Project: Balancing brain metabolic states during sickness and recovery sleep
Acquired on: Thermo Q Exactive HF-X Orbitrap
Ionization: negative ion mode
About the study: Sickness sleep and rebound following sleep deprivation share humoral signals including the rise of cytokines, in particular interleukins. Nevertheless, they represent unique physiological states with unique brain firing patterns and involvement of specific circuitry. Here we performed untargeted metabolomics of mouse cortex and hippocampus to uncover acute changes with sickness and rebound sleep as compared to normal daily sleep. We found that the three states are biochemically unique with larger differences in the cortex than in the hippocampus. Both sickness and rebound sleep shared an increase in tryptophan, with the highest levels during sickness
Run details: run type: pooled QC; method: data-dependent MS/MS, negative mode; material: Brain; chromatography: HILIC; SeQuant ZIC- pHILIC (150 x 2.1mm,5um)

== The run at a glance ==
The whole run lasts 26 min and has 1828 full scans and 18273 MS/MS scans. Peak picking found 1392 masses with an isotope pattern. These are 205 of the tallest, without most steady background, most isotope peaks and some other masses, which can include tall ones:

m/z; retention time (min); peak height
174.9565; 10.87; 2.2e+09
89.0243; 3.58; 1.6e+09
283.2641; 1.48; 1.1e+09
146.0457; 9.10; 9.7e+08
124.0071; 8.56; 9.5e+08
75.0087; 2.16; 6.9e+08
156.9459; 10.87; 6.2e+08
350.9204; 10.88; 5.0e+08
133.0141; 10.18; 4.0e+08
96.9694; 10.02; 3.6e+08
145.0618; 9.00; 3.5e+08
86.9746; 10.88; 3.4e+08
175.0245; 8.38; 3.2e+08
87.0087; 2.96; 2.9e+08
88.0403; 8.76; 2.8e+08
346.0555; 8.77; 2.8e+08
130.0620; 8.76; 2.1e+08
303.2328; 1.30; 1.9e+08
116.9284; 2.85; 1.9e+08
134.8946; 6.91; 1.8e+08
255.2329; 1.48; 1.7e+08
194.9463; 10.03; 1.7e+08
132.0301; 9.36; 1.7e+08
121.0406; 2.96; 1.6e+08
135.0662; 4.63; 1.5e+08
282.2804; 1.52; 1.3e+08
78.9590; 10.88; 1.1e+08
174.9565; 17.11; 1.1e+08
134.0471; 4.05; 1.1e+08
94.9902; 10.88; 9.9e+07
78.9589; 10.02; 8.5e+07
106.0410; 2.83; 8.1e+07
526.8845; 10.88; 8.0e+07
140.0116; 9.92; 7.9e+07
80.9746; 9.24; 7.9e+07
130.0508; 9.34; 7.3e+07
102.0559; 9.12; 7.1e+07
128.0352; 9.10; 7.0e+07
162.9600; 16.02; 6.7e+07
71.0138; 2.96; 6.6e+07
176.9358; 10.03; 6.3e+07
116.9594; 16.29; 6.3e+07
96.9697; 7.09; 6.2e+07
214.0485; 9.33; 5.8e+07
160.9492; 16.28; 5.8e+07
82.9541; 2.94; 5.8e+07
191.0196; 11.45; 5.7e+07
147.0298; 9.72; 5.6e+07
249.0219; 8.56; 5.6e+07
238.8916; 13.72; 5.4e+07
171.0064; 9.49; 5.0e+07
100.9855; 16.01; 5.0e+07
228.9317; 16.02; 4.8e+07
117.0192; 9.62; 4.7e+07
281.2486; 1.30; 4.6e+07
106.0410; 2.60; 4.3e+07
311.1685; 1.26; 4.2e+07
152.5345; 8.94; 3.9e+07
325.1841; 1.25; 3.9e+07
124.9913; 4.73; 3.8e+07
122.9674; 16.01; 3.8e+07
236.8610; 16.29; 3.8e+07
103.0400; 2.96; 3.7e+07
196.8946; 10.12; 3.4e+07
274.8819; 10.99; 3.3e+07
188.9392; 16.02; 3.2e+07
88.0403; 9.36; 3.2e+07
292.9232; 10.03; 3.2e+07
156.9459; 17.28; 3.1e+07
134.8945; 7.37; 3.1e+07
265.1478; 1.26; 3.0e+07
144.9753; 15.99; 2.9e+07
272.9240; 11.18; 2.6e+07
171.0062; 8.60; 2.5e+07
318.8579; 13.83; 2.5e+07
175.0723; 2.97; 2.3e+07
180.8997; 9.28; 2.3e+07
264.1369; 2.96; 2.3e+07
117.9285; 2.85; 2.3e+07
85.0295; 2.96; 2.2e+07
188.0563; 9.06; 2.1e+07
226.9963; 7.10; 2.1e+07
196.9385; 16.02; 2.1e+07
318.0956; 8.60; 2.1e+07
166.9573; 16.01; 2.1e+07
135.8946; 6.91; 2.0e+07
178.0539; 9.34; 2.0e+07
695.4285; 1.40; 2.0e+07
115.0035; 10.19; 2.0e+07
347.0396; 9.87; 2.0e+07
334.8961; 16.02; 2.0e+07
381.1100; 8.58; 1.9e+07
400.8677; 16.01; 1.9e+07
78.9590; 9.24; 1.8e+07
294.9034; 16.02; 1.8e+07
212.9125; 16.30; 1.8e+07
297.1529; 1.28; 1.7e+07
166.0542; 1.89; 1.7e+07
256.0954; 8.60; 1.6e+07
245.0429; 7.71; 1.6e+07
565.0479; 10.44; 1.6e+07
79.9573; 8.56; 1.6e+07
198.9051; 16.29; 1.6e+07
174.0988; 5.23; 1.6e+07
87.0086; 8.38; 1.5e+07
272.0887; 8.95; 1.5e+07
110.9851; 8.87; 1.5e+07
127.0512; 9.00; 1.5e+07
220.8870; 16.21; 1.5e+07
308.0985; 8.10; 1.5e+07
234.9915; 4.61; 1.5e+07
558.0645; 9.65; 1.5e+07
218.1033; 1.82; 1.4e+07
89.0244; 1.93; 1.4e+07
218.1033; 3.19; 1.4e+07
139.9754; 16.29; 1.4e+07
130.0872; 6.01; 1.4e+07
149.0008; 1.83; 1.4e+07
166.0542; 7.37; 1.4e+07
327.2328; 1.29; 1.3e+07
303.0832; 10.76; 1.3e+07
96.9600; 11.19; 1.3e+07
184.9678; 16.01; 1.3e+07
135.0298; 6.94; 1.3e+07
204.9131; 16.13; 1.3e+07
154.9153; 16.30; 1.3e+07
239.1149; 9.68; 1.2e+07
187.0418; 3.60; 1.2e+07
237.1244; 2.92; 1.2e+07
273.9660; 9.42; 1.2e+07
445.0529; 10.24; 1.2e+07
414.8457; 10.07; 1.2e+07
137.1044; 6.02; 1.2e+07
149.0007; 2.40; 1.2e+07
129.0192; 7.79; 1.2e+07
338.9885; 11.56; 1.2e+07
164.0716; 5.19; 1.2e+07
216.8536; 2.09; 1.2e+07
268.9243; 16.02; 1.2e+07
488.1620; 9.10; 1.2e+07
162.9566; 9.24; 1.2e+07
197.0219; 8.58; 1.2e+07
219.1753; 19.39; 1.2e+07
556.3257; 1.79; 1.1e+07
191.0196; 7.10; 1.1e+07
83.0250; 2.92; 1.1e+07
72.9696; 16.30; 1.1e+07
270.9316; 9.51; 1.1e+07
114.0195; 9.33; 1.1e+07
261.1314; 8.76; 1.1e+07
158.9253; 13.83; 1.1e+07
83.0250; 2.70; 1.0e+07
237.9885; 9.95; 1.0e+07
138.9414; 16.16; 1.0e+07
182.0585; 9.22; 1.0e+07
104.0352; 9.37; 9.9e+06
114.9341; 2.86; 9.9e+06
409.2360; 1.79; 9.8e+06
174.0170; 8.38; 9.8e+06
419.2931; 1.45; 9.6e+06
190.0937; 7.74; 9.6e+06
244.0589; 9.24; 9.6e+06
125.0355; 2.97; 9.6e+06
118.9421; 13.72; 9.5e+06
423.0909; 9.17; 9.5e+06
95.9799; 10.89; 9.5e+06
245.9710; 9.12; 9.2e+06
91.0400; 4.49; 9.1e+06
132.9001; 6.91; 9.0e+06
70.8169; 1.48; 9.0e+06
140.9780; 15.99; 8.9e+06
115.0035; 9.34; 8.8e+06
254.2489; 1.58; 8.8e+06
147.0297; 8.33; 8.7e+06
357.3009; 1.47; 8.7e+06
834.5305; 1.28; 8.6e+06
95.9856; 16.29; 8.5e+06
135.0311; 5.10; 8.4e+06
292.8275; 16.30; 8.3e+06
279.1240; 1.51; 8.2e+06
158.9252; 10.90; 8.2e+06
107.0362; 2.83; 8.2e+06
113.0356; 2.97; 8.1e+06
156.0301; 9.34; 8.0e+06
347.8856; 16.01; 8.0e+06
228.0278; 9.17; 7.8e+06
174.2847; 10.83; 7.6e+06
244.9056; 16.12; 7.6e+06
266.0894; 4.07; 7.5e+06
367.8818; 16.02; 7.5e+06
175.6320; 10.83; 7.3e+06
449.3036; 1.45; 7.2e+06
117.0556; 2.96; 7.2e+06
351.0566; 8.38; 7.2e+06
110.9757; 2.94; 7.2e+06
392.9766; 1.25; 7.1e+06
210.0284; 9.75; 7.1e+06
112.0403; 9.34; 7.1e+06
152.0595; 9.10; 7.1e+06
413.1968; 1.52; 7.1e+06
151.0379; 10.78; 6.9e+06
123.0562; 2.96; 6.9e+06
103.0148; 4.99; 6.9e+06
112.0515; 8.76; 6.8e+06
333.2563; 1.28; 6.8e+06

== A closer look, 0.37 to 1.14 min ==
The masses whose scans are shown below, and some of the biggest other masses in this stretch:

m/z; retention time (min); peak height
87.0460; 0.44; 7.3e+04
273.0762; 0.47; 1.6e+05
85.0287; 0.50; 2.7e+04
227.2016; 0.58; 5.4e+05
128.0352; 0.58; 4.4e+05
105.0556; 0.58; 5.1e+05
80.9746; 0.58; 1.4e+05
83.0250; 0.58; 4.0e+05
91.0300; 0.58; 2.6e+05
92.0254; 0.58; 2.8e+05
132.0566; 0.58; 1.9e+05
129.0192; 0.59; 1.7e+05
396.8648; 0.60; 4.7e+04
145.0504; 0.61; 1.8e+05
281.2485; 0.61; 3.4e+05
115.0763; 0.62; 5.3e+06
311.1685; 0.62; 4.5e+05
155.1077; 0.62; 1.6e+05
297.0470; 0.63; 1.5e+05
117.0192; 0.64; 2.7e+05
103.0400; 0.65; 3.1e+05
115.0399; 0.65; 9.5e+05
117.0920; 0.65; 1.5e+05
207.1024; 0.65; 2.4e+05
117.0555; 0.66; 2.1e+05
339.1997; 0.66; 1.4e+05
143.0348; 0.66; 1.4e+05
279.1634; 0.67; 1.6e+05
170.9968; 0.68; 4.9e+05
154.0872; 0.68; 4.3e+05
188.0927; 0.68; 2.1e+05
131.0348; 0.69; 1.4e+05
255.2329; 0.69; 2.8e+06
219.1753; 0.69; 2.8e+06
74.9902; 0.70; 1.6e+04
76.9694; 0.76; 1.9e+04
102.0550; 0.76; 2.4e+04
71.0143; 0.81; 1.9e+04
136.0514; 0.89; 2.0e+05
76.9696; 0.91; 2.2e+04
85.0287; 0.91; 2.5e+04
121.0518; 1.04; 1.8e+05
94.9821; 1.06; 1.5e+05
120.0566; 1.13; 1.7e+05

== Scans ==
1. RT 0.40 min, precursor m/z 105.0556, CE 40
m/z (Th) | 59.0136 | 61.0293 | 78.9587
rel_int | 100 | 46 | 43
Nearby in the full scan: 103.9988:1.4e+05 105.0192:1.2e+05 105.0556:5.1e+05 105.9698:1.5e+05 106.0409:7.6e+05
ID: [M-H]- of C4H10O3; a weak lead is Diethylene glycol, OCCOCCO or something close to it.
Annotated peaks: 59.0136 C2H3O2-; 61.0293 C2H5O2-
Possible structures for C4H10O3 [M-H]- (probability): 0.47 Diethylene glycol, OCCOCCO; 0.53 none of these

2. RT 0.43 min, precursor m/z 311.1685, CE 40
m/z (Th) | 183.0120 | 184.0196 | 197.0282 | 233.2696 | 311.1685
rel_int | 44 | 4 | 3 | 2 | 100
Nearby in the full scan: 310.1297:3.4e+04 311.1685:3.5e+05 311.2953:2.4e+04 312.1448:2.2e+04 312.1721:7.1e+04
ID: C17H27O3S-; most likely C17H28O3S as [M-H]-. No structure assigned.
Annotated peaks: 183.0120 C8H7O3S-; 197.0282 C9H9O3S-; 311.1685 precursor
Possible structures for C17H28O3S [M-H]- (probability): 0.13 4-undecan-3-ylbenzenesulfonic acid, CCCCCCCCC(CC)c1ccc(S(=O)(=O)O)cc1; 0.11 4-undecan-6-ylbenzenesulfonic acid, CCCCCC(CCCCC)c1ccc(S(=O)(=O)O)cc1; 0.07 C11-LAS, CCCCCCC(CCCC)c1ccc(S(=O)(=O)O)cc1; 0.07 4-undecan-2-ylbenzenesulfonic acid, CCCCCCCCCC(C)c1ccc(S(=O)(=O)O)cc1; 0.62 none of these

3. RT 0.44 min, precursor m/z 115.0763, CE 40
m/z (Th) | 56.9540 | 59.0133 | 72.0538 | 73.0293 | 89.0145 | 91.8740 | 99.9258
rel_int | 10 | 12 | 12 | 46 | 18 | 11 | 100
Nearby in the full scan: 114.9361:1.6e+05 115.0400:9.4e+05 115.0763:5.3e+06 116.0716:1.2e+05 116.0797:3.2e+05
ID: C6H11O2-; most likely C6H12O2 as [M-H]-. No structure assigned. Much of the strong signal is not assigned to this ion.

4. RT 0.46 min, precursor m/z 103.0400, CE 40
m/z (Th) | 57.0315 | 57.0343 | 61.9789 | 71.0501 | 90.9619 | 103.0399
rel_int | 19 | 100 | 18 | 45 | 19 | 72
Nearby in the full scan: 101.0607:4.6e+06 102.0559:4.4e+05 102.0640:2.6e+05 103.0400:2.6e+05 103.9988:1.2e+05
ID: The ion is C4H7O3-.

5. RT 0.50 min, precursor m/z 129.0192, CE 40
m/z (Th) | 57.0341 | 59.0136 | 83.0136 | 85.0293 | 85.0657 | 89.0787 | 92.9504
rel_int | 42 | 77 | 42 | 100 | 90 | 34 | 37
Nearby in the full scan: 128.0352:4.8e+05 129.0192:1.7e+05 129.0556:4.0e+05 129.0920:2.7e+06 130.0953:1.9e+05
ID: The ion is C5H5O4-.
Annotated peaks: 57.0341 C3H5O-; 59.0136 C2H3O2-; 83.0136 C4H3O2-; 85.0293 C4H5O2-

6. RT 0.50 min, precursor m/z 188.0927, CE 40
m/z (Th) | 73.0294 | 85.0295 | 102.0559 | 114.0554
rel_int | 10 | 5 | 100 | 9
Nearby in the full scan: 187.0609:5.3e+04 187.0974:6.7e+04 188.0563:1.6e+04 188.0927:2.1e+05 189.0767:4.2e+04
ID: The ion is C8H14NO4-.
Annotated peaks: 73.0294 C3H5O2-; 85.0295 C4H5O2-; 102.0559 C4H8NO2-; 114.0554 C5H8NO2-

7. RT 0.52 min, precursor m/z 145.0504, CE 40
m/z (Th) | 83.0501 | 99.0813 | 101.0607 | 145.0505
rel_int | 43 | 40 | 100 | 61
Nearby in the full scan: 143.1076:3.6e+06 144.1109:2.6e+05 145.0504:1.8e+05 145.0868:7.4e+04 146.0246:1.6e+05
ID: The ion is C6H9O4-. Class: Fatty Acyls.
Annotated peaks: 83.0501 C5H7O-; 101.0607 C5H9O2-; 145.0505 precursor

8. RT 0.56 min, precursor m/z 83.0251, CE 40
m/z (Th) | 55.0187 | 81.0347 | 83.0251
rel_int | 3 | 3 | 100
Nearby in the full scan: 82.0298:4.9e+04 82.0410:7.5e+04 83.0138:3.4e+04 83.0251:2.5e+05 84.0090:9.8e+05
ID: C3H3N2O-; most likely C3H4N2O as [M-H]-. No structure assigned.

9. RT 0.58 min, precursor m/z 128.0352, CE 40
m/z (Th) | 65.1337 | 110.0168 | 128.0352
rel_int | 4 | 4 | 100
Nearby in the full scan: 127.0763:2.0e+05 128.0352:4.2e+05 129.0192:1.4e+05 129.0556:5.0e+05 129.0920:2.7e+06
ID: The ion is C5H6NO3-. A better scan would help confirm this.

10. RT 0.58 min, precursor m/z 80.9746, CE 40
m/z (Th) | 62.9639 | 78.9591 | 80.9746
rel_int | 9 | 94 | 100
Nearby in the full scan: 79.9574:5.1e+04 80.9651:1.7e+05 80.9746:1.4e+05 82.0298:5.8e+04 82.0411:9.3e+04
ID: Reads as inorganic or metal-containing ion. The spectrum may be mixed.

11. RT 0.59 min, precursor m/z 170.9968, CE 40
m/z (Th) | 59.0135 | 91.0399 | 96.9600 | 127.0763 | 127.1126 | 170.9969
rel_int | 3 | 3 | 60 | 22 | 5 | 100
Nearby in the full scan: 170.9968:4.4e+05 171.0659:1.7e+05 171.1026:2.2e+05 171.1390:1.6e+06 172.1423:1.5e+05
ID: The ion is C3H7O6S-.
Annotated peaks: 59.0135 C2H3O2-; 91.0399 C3H7O3-; 96.9600 HO4S-; 170.9969 precursor

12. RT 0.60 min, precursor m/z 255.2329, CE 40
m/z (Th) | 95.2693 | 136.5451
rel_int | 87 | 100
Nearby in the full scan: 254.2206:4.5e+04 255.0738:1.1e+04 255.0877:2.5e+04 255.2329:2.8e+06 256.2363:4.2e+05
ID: The ion is C16H31O2-. A better scan would help confirm this. Much of the strong signal is not assigned to this ion.

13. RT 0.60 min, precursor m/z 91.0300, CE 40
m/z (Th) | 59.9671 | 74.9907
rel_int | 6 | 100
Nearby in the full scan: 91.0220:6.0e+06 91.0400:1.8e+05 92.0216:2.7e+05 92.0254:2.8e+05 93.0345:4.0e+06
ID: Tentative composition C5H3N2-. Another ion of the same compound would help confirm this. Much of the strong signal is not assigned to this ion. The spectrum may be mixed.

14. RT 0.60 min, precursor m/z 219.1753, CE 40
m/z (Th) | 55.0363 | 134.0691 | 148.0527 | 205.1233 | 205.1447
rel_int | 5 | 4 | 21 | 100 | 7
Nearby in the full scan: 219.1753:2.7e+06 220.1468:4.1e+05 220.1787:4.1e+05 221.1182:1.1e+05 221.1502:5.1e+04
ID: Tentative composition C15H23O-. Much of the strong signal is not assigned to this ion.

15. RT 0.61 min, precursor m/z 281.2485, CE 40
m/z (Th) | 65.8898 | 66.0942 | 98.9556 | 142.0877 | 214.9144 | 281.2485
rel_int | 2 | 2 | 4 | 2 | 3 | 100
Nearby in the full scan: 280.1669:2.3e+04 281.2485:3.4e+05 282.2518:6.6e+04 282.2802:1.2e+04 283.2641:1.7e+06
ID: The ion is C18H33O2-.

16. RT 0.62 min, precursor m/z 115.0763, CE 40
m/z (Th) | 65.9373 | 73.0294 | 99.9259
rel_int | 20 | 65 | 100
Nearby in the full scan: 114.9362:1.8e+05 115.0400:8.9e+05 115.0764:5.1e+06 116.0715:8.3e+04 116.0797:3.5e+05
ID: C6H11O2-; most likely C6H12O2 as [M-H]-. No structure assigned. Much of the strong signal is not assigned to this ion.

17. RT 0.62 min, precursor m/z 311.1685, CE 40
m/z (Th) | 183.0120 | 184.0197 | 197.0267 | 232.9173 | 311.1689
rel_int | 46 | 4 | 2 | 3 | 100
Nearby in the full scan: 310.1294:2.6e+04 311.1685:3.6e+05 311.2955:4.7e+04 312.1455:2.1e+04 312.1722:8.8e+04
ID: C17H27O3S-; most likely C17H28O3S as [M-H]-. No structure assigned. Class: Benzene and substituted derivatives.
Annotated peaks: 183.0120 C8H7O3S-; 197.0267 C9H9O3S-; 311.1689 precursor
Possible structures for C17H28O3S [M-H]- (probability): 0.13 4-undecan-3-ylbenzenesulfonic acid, CCCCCCCCC(CC)c1ccc(S(=O)(=O)O)cc1; 0.11 4-undecan-6-ylbenzenesulfonic acid, CCCCCC(CCCCC)c1ccc(S(=O)(=O)O)cc1; 0.07 C11-LAS, CCCCCCC(CCCC)c1ccc(S(=O)(=O)O)cc1; 0.07 4-undecan-2-ylbenzenesulfonic acid, CCCCCCCCCC(C)c1ccc(S(=O)(=O)O)cc1; 0.62 none of these

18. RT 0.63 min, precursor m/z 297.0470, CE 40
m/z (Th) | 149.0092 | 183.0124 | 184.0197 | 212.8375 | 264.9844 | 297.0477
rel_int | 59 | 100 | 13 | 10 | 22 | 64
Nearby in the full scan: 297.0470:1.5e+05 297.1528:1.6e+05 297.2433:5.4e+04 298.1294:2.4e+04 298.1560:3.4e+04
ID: Candidate ion formulas, none certain: C10H17O6S2- 0.75. The first would be C10H18O6S2 as [M-H]-. The spectrum may be mixed.

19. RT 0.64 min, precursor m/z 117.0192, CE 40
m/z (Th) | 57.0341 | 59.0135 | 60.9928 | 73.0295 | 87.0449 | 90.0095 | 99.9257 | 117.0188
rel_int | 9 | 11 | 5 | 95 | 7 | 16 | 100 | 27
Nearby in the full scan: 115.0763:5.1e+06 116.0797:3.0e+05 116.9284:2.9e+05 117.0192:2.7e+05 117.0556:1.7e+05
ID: The ion is C4H5O4-. The spectrum may be mixed.

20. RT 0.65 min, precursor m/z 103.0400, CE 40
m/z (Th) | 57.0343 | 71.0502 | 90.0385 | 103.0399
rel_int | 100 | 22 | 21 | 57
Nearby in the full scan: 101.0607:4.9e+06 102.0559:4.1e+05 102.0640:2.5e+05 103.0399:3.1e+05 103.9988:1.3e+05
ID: The ion is C4H7O3-.
Annotated peaks: 57.0343 C3H5O-; 103.0399 precursor

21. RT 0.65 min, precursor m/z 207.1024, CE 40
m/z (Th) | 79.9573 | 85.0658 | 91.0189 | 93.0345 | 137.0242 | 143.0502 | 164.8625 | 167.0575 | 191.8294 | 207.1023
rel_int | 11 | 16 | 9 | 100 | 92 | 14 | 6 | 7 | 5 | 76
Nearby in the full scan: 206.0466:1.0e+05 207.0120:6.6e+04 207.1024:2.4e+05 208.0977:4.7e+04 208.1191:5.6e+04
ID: C12H15O3-; most likely C12H16O3 as [M-H]-. No structure assigned.
Annotated peaks: 85.0658 C5H9O-; 93.0345 C6H5O-; 137.0242 C7H5O3-; 143.0502 C10H7O-; 207.1023 precursor
Possible structures for C12H16O3 [M-H]- (probability): 0.32 Isoamyl salicylate, CC(C)CCOC(=O)c1ccccc1O; 0.21 Amyl salicylate, CCCCCOC(=O)c1ccccc1O; 0.04 2-methylbutyl 2-hydroxybenzoate, CCC(C)COC(=O)c1ccccc1O; 0.43 none of these

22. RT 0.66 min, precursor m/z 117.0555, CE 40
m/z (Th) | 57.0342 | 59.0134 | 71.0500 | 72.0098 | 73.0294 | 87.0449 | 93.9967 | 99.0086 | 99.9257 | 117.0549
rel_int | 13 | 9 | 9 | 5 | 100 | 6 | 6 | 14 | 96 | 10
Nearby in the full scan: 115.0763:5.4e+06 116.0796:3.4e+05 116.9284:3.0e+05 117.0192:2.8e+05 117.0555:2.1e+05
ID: Tentative composition C5H9O3-. Another ion of the same compound would help confirm this. The spectrum may be mixed.
Annotated peaks: 57.0342 C3H5O-; 59.0134 C2H3O2-; 71.0500 C4H7O-; 73.0294 C3H5O2-; 87.0449 C4H7O2-; 117.0549 precursor

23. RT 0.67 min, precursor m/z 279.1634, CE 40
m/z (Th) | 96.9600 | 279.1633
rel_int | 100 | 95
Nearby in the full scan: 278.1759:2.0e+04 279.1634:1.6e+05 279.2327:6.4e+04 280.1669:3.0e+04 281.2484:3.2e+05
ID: C13H27O4S-; most likely C13H28O4S as [M-H]-. No structure assigned.
Annotated peaks: 96.9600 HO4S-; 279.1633 precursor
Possible structures for C13H28O4S [M-H]- (probability): 0.28 tridecyl hydrogen sulfate, CCCCCCCCCCCCCOS(=O)(=O)O; 0.05 tridecan-7-yl hydrogen sulfate, CCCCCCC(CCCCCC)OS(=O)(=O)O; 0.04 10-methyldodecyl hydrogen sulfate, CCC(C)CCCCCCCCCOS(=O)(=O)O; 0.04 4-methyldodecyl hydrogen sulfate, CCCCCCCCC(C)CCCOS(=O)(=O)O; 0.04 2-methyldodecyl hydrogen sulfate, CCCCCCCCCCC(C)COS(=O)(=O)O; 0.55 none of these

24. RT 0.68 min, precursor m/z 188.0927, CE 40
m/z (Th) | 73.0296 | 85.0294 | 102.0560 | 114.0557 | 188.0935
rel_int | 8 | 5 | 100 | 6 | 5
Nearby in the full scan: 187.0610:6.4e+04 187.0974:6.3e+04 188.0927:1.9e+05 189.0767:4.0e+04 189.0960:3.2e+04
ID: C8H14NO4-; most likely C8H15NO4 as [M-H]-. No structure assigned.
Annotated peaks: 73.0296 C3H5O2-; 85.0294 C4H5O2-; 102.0560 C4H8NO2-; 114.0557 C5H8NO2-; 188.0935 precursor
Possible structures for C8H15NO4 [M-H]- (probability): 0.33 3-(2-carboxypropylamino)-2-methylpropanoic acid, CC(CNCC(C)C(=O)O)C(=O)O; 0.05 methyl 3-[(3-methoxy-3-oxopropyl)amino]propanoate, COC(=O)CCNCCC(=O)OC; 0.62 none of these

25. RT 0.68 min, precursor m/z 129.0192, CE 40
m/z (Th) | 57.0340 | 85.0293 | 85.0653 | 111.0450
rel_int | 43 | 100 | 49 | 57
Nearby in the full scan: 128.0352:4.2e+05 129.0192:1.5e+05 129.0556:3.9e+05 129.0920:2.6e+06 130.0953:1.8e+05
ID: The ion is C5H5O4-.
Annotated peaks: 57.0340 C3H5O-; 85.0293 C4H5O2-

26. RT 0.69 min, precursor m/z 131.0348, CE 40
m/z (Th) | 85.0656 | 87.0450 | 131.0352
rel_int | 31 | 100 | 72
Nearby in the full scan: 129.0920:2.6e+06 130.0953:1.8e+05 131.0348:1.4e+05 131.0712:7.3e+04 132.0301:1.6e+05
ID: The ion is C5H7O4-.
Annotated peaks: 87.0450 C4H7O2-; 131.0352 precursor

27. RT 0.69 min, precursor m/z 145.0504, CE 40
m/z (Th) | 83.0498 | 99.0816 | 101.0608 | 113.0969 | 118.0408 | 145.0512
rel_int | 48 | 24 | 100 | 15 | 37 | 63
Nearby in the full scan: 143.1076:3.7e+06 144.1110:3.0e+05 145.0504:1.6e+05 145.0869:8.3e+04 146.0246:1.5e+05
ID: The ion is C6H9O4-.
Annotated peaks: 83.0498 C5H7O-; 101.0608 C5H9O2-; 145.0512 precursor

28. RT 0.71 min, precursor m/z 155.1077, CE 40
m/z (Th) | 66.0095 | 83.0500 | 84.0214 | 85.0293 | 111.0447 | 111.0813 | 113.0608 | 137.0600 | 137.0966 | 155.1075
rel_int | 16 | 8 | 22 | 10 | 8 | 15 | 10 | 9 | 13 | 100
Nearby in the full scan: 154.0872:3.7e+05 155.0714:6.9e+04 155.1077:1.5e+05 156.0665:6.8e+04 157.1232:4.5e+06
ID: C9H15O2-; most likely C9H16O2 as [M-H]-. No structure assigned.
Annotated peaks: 83.0500 C5H7O-; 85.0293 C4H5O2-; 111.0447 C6H7O2-; 111.0813 C7H11O-; 113.0608 C6H9O2-; 137.0966 C9H13O-; 155.1075 precursor

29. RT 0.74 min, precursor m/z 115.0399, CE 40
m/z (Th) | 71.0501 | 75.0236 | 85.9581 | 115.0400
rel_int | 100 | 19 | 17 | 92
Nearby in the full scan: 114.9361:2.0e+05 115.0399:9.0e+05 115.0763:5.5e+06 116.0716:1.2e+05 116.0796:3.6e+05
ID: C5H7O3-; most likely C5H8O3 as [M-H]-. No structure assigned.
Annotated peaks: 71.0501 C4H7O-; 115.0400 precursor

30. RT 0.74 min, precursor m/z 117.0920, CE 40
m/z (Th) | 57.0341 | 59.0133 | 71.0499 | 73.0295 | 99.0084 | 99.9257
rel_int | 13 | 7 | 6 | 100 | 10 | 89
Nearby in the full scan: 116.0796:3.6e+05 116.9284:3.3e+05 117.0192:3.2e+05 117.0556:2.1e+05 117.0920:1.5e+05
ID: C6H13O2-; most likely C6H14O2 as [M-H]-. No structure assigned.
Annotated peaks: 57.0341 C3H5O-; 59.0133 C2H3O2-; 71.0499 C4H7O-; 73.0295 C3H5O2-

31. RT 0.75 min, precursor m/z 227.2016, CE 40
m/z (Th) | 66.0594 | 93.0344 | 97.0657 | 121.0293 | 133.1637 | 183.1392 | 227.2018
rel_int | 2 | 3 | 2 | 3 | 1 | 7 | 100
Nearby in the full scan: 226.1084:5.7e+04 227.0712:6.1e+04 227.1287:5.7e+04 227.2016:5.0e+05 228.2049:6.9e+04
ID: C14H27O2-; most likely C14H28O2 as [M-H]-. No structure assigned.
Annotated peaks: 97.0657 C6H9O-; 183.1392 C11H19O2-; 227.2018 precursor
Possible structures for C14H28O2 [M-H]- (probability): 0.13 Myristic acid, CCCCCCCCCCCCCC(=O)O; 0.87 none of these

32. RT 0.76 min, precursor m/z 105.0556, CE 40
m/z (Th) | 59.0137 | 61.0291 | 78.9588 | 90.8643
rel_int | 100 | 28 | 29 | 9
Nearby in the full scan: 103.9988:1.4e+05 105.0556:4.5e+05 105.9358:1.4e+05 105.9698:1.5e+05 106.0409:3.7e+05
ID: [M-H]- of C4H10O3; a weak lead is Diethylene glycol, OCCOCCO or something close to it.
Annotated peaks: 59.0137 C2H3O2-; 61.0291 C2H5O2-
Possible structures for C4H10O3 [M-H]- (probability): 0.46 Diethylene glycol, OCCOCCO; 0.54 none of these

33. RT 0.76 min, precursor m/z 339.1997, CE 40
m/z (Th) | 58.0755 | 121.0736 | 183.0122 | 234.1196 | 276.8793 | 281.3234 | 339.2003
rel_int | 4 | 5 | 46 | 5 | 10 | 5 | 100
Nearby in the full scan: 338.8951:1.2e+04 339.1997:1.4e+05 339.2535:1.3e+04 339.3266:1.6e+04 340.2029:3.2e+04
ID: Candidate ion formulas, none certain: C19H31O3S- 0.10.

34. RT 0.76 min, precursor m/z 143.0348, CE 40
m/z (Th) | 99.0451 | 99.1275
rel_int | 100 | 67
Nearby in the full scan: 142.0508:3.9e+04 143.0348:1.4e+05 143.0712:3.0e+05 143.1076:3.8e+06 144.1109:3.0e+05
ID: The ion is C6H7O4-. A better scan would help confirm this. The spectrum may be mixed.
Annotated peaks: 99.0451 C5H7O2-

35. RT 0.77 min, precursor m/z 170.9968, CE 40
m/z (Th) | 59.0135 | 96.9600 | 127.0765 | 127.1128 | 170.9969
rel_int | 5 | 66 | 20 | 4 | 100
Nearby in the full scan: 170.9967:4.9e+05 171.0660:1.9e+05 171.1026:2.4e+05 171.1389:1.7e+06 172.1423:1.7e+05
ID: The ion is C3H7O6S-.
Annotated peaks: 59.0135 C2H3O2-; 96.9600 HO4S-; 170.9969 precursor

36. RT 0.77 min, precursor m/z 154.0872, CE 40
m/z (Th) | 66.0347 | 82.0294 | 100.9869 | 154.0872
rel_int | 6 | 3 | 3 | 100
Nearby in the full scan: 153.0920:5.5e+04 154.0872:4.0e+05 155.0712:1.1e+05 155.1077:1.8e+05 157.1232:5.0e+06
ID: C8H12NO2-; most likely C8H13NO2 as [M-H]-. No structure assigned.
Annotated peaks: 66.0347 C4H4N-; 82.0294 C4H4NO-; 154.0872 precursor

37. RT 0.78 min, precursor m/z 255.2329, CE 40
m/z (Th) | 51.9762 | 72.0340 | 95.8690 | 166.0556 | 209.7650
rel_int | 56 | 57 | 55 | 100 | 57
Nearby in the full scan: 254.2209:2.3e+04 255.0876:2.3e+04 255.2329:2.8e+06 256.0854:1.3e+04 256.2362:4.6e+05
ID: The ion is C16H31O2-. Much of the strong signal is not assigned to this ion.

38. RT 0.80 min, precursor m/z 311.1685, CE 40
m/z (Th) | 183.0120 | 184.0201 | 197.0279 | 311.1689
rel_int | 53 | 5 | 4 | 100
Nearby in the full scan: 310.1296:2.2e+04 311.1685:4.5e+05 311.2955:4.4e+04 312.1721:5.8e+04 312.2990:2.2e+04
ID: C17H27O3S-; most likely C17H28O3S as [M-H]-. No structure assigned.
Annotated peaks: 183.0120 C8H7O3S-; 197.0279 C9H9O3S-; 311.1689 precursor
Possible structures for C17H28O3S [M-H]- (probability): 0.13 4-undecan-3-ylbenzenesulfonic acid, CCCCCCCCC(CC)c1ccc(S(=O)(=O)O)cc1; 0.11 4-undecan-6-ylbenzenesulfonic acid, CCCCCC(CCCCC)c1ccc(S(=O)(=O)O)cc1; 0.07 C11-LAS, CCCCCCC(CCCC)c1ccc(S(=O)(=O)O)cc1; 0.07 4-undecan-2-ylbenzenesulfonic acid, CCCCCCCCCC(C)c1ccc(S(=O)(=O)O)cc1; 0.62 none of these

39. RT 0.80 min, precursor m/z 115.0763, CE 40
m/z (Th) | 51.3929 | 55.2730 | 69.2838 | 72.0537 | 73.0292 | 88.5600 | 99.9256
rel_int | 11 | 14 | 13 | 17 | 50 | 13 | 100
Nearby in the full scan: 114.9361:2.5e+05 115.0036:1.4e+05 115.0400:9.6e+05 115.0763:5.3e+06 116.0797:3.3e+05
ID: C6H11O2-; most likely C6H12O2 as [M-H]-. No structure assigned. Much of the strong signal is not assigned to this ion.

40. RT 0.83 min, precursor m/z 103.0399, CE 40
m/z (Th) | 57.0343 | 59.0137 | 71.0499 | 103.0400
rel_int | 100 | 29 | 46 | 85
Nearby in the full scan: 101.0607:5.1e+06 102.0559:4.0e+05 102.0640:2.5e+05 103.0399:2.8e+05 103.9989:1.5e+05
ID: The ion is C4H7O3-.
Annotated peaks: 57.0343 C3H5O-; 59.0137 C2H3O2-; 103.0400 precursor

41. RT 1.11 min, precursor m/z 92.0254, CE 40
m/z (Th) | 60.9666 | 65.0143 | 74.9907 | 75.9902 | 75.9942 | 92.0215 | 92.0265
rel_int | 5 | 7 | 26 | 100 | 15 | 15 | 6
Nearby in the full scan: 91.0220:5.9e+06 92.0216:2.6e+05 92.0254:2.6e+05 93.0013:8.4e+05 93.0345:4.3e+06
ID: Tentative composition C4H2N3-. This spectrum alone may not be enough to confirm it. Much of the strong signal is not assigned to this ion. The spectrum may be mixed.

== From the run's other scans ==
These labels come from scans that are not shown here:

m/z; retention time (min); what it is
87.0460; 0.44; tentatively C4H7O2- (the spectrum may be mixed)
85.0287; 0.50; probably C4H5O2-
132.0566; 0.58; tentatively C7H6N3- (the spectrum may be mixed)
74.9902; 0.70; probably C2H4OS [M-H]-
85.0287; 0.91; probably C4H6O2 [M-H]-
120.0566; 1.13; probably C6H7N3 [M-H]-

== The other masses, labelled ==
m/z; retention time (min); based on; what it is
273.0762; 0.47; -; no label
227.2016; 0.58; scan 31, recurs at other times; probably C14H28O2 [M-H]- (perhaps background, or a peak's tail)
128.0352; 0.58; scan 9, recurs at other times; probably C5H6NO3- (perhaps background, or a peak's tail)
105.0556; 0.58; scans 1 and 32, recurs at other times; tentatively Diethylene glycol or an isomer, C4H10O3 [M-H]-, usually a lab contaminant (perhaps background, or a peak's tail)
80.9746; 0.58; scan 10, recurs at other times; probably an inorganic or metal-containing ion (perhaps background, or a peak's tail)
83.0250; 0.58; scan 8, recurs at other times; probably C3H4N2O [M-H]- (perhaps background, or a peak's tail)
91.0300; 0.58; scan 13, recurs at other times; tentatively C5H3N2- (the spectrum may be mixed) (perhaps background, or a peak's tail)
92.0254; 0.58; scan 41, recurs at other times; tentatively C4H2N3- (the spectrum may be mixed) (perhaps background, or a peak's tail)
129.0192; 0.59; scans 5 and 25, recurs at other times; C5H5O4- (perhaps background, or a peak's tail)
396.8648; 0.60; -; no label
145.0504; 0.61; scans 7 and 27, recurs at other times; C6H9O4- (perhaps background, or a peak's tail)
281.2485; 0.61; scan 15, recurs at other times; probably C18H33O2- (perhaps background, or a peak's tail)
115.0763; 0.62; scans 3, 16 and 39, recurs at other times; probably C6H12O2 [M-H]- (the spectrum may be mixed) (perhaps background, or a peak's tail)
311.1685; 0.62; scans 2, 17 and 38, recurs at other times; probably C17H28O3S [M-H]- (perhaps background, or a peak's tail)
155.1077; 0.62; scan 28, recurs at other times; probably C9H16O2 [M-H]- (perhaps background, or a peak's tail)
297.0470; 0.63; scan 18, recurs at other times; no label (perhaps background, or a peak's tail)
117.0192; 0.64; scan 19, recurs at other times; probably C4H5O4- (the spectrum may be mixed) (perhaps background, or a peak's tail)
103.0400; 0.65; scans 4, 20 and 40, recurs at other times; probably C4H7O3- (perhaps background, or a peak's tail)
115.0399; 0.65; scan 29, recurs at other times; probably C5H8O3 [M-H]- (perhaps background, or a peak's tail)
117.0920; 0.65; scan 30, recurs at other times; probably C6H14O2 [M-H]- (perhaps background, or a peak's tail)
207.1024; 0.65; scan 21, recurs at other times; probably C12H16O3 [M-H]- (perhaps background, or a peak's tail)
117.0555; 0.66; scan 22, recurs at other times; tentatively C5H9O3- (the spectrum may be mixed) (perhaps background, or a peak's tail)
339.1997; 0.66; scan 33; no label
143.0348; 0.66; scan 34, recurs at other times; probably C6H7O4- (the spectrum may be mixed) (perhaps background, or a peak's tail)
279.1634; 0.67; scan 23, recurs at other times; probably C13H28O4S [M-H]- (perhaps background, or a peak's tail)
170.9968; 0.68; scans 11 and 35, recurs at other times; C3H7O6S- (perhaps background, or a peak's tail)
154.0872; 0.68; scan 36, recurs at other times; probably C8H13NO2 [M-H]- (perhaps background, or a peak's tail)
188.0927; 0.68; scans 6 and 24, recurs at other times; probably C8H15NO4 [M-H]- (perhaps background, or a peak's tail)
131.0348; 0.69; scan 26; C5H7O4-
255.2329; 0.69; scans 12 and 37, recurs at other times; probably C16H31O2- (the spectrum may be mixed) (perhaps background, or a peak's tail)
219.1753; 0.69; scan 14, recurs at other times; tentatively C15H23O- (the spectrum may be mixed) (perhaps background, or a peak's tail)
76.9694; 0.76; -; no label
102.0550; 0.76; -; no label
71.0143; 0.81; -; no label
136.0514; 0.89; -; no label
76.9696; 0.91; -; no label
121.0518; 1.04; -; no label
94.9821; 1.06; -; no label